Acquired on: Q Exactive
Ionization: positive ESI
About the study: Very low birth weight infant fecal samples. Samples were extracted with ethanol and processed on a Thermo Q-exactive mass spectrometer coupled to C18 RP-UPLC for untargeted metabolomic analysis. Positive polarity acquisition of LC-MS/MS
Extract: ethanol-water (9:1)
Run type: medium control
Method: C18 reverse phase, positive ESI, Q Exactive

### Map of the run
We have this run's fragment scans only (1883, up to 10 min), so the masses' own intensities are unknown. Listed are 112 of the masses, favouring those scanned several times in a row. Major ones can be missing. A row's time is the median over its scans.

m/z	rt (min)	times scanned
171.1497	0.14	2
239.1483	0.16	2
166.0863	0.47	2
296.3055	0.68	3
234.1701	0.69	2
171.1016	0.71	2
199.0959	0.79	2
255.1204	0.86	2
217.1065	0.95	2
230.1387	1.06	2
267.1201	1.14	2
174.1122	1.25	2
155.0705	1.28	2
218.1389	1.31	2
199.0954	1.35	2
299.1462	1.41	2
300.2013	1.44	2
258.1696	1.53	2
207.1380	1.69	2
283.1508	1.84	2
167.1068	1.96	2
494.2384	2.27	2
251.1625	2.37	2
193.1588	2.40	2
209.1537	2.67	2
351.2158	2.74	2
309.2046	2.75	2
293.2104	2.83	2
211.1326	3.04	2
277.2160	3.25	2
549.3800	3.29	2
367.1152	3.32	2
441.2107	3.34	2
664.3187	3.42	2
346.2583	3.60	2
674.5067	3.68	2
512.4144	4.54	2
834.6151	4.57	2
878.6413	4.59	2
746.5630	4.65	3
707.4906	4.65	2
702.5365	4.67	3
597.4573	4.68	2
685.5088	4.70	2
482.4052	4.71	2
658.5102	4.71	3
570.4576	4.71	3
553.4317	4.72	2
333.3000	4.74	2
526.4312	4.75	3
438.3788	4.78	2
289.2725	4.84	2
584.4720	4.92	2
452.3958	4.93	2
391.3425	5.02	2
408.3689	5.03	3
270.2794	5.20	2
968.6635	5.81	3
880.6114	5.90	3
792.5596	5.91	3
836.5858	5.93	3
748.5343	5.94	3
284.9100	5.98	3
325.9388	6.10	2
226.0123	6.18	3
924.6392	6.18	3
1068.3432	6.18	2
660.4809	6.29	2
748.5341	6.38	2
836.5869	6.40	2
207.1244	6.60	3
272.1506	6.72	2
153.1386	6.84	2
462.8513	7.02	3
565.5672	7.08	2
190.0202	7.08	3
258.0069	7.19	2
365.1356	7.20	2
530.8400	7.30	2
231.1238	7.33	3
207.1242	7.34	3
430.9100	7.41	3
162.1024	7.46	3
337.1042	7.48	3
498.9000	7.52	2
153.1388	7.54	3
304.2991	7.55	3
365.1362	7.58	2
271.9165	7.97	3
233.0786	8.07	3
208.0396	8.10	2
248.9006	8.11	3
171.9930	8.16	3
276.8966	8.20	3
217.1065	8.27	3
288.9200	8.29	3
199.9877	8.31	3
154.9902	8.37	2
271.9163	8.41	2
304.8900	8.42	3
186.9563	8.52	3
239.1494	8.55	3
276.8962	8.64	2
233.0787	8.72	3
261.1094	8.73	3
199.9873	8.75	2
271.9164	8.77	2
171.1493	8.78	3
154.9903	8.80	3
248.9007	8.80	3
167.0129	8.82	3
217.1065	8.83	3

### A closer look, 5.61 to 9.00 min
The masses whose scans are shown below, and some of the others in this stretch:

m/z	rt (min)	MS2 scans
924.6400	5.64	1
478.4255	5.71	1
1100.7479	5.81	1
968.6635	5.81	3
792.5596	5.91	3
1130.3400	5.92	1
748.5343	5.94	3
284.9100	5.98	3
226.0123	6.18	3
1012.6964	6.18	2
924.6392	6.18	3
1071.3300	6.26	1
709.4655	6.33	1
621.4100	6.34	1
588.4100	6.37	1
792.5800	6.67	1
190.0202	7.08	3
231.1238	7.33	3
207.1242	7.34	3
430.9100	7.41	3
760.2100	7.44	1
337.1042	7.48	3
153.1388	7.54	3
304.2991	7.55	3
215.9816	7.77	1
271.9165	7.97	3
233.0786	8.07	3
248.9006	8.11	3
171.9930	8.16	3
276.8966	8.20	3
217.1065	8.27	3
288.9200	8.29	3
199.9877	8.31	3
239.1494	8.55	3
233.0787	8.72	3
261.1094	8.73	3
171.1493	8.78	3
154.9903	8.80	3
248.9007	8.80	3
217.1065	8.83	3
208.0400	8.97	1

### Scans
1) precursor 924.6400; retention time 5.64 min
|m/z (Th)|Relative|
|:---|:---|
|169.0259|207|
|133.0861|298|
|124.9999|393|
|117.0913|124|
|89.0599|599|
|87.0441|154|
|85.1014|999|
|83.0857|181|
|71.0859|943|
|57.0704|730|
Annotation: [M+NH4]+ of C44H91O16P; a weak lead is CCCCCCCCCCOCCOCCOCCOCCOCCOCCOP(=O)(O)OCCOCCOCCOCCOCCOCCOCCCCCCCCCC or something close to it. Estimated probability 0.53.
Annotated peaks:
57.0704 C4H9+
71.0859 C5H11+
83.0857 C6H11+
85.1014 C6H13+
87.0441 C4H7O2+
89.0599 C4H9O2+
117.0913 C6H13O2+
124.9999 C2H6O4P+
133.0861 C6H13O3+
169.0259 C4H10O5P+

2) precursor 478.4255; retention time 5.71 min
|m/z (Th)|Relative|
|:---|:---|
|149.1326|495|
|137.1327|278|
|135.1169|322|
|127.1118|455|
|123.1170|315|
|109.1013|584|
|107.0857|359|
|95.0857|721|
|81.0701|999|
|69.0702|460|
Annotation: Ion C30H56NO3+, likely [M+NH4]+ of C30H52O3; structure open. Estimated probability 0.96. Class: Prenol lipids.
Annotated peaks:
69.0702 C5H9+
81.0701 C6H9+
95.0857 C7H11+
107.0857 C8H11+
109.1013 C8H13+
123.1170 C9H15+
127.1118 C8H15O+
135.1169 C10H15+
137.1327 C10H17+
149.1326 C11H17+
Candidates for C30H52O3 [M+NH4]+, with the chance of each:
Protopanaxadiol, CC(C)=CCCC(C)(O)C1CCC2(C)C1C(O)CC1C3(C)CCC(O)C(C)(C)C3CCC12C, p=0.17
Cycloartane-3,24,25-triol, CC(CCC(O)C(C)(C)O)C1CCC2(C)C3CCC4C(C)(C)C(O)CCC45CC35CCC12C, p=0.06
CC(=CCCC=C(C)CCC1C2(C)CCC(O2)C1(C)C)CCC=C(C)CCC(O)C(C)(C)O, p=0.04
Panaxadiol, CC1(C)CCCC(C)(C2CCC3(C)C2C(O)CC2C4(C)CCC(O)C(C)(C)C4CCC23C)O1, p=0.04
other, p=0.69

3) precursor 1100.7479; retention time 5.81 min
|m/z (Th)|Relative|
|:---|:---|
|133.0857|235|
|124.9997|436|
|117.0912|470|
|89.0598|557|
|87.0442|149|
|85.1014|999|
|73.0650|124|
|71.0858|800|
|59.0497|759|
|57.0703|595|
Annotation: Fragments with one fitting formula: 117.0912 C6H13O2+, 89.0598 C4H9O2+, 87.0442 C4H7O2+, 85.1014 C6H13+, 73.0650 C4H9O+, 71.0858 C5H11+, 59.0497 C3H7O+, 57.0703 C4H9+. Possible markers: 89.0598 (polyethylene glycol unit).

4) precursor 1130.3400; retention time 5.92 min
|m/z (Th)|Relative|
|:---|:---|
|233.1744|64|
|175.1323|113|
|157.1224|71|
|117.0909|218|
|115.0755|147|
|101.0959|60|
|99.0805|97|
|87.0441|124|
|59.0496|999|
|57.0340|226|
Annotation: Fragments with one fitting formula: 115.0755 C6H11O2+, 87.0441 C4H7O2+, 59.0496 C3H7O+, 57.0340 C3H5O+.

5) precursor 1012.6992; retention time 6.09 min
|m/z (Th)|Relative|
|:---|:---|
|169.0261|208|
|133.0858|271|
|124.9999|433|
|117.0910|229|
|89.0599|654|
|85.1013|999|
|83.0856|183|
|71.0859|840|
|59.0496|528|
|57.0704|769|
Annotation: Fragments with one fitting formula: 89.0599 C4H9O2+, 85.1013 C6H13+, 83.0856 C6H11+, 71.0859 C5H11+, 59.0496 C3H7O+, 57.0704 C4H9+. Possible markers: 89.0599 (polyethylene glycol unit).

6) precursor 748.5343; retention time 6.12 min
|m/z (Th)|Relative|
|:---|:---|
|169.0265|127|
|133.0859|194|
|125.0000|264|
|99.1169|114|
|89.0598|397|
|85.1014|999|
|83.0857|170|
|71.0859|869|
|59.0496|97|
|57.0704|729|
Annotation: [M+NH4]+ of C36H75O12P; probably CCCCCCCCCCOCCOCCOCCOCCOP(=O)(O)OCCOCCOCCOCCOCCCCCCCCCC or a near isomer. Estimated probability 0.72.
Annotated peaks:
57.0704 C4H9+
59.0496 C3H7O+
71.0859 C5H11+
83.0857 C6H11+
85.1014 C6H13+
89.0598 C4H9O2+
99.1169 C7H15+
125.0000 C2H6O4P+
133.0859 C6H13O3+
169.0265 C4H10O5P+

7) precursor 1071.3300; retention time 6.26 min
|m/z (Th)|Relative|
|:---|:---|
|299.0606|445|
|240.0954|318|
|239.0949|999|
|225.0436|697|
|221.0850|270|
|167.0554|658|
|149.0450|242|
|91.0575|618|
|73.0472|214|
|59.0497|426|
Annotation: Fragments with one fitting formula: 59.0497 C3H7O+.

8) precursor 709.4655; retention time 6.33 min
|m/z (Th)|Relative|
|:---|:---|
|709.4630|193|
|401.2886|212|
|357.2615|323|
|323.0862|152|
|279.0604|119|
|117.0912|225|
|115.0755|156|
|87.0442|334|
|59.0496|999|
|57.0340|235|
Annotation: Fragments with one fitting formula: 117.0912 C6H13O2+, 87.0442 C4H7O2+, 59.0496 C3H7O+, 57.0340 C3H5O+.

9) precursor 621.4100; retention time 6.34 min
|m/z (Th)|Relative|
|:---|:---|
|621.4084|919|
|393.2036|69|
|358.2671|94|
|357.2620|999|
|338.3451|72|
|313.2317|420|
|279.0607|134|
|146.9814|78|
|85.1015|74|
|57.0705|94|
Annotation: Best ion formula, uncertain: C30H63NaO9P+. Estimated probability 0.68.
Annotated peaks:
57.0705 C4H9+
85.1015 C6H13+
146.9814 C2H5NaO4P+
279.0607 C8H17NaO7P+
393.2036 C16H35NaO7P+
621.4084 precursor

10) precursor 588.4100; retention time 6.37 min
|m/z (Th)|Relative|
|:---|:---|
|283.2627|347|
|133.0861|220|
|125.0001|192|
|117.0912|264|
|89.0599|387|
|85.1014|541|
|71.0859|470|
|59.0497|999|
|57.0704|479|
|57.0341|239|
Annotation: Fragments with one fitting formula: 117.0912 C6H13O2+, 89.0599 C4H9O2+, 85.1014 C6H13+, 71.0859 C5H11+, 59.0497 C3H7O+, 57.0704 C4H9+, 57.0341 C3H5O+. Possible markers: 89.0599 (polyethylene glycol unit).

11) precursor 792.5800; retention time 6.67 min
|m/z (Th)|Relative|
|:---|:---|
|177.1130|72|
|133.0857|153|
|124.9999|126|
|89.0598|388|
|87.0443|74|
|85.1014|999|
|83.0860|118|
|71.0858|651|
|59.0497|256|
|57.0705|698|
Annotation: Fragments with one fitting formula: 89.0598 C4H9O2+, 87.0443 C4H7O2+, 85.1014 C6H13+, 83.0860 C6H11+, 71.0858 C5H11+, 59.0497 C3H7O+, 57.0705 C4H9+. Possible markers: 89.0598 (polyethylene glycol unit).

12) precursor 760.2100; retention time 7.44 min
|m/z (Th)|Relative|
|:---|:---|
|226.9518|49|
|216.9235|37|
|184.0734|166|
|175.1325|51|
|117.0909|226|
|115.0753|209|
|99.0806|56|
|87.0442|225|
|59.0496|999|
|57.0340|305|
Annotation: Fragments with one fitting formula: 99.0806 C6H11O+, 87.0442 C4H7O2+, 59.0496 C3H7O+, 57.0340 C3H5O+.

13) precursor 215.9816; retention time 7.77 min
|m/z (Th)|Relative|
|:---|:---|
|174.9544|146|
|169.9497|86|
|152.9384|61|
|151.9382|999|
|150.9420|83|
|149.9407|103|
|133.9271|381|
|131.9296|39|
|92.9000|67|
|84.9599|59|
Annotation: Likely inorganic or metal-containing ion. Estimated probability 0.80.

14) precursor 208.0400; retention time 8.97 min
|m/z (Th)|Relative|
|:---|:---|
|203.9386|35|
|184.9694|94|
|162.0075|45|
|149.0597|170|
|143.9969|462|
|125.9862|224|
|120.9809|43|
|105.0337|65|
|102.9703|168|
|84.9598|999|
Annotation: Likely calcium adduct ion: CaC7H10N3O2+. A better scan would help confirm this. Estimated probability 0.76.

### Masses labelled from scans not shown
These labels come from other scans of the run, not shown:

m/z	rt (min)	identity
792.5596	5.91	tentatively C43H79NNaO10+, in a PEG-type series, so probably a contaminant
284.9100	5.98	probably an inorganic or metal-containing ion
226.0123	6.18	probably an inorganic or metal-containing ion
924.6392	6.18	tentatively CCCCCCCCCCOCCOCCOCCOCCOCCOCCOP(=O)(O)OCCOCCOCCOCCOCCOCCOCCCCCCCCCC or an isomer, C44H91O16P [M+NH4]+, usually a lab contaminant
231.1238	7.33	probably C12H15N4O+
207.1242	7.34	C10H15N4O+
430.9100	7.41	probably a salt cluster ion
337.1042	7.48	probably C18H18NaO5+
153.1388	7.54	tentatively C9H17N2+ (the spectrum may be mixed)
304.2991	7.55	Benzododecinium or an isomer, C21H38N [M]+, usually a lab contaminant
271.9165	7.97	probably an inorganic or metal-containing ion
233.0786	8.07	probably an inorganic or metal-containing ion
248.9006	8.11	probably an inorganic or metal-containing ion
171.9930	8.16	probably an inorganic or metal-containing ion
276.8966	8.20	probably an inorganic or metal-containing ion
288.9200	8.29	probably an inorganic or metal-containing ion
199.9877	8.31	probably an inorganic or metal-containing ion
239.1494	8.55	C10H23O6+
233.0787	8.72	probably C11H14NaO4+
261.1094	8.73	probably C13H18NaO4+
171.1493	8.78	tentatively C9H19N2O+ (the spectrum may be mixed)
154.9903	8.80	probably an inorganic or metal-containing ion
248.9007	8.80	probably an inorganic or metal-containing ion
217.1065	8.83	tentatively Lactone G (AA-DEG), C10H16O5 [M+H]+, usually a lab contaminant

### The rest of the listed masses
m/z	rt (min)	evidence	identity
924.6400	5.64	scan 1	tentatively CCCCCCCCCCOCCOCCOCCOCCOCCOCCOP(=O)(O)OCCOCCOCCOCCOCCOCCOCCCCCCCCCC or an isomer, C44H91O16P [M+NH4]+, usually a lab contaminant
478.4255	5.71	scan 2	probably C30H52O3 [M+NH4]+
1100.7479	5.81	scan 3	not assigned
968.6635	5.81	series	probably an ethoxylated polymer, in a series 44.026 Da apart in neutral mass
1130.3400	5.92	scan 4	not assigned
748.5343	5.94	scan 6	likely CCCCCCCCCCOCCOCCOCCOCCOP(=O)(O)OCCOCCOCCOCCOCCCCCCCCCC or an isomer, C36H75O12P [M+NH4]+, usually a lab contaminant
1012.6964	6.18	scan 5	not assigned
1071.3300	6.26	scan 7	not assigned
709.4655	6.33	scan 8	not assigned
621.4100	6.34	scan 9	tentatively C30H63NaO9P+
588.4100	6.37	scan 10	not assigned
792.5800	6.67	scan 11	not assigned
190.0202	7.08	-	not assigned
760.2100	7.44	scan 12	not assigned
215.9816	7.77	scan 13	probably an inorganic or metal-containing ion
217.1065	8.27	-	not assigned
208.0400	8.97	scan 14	probably a calcium adduct ion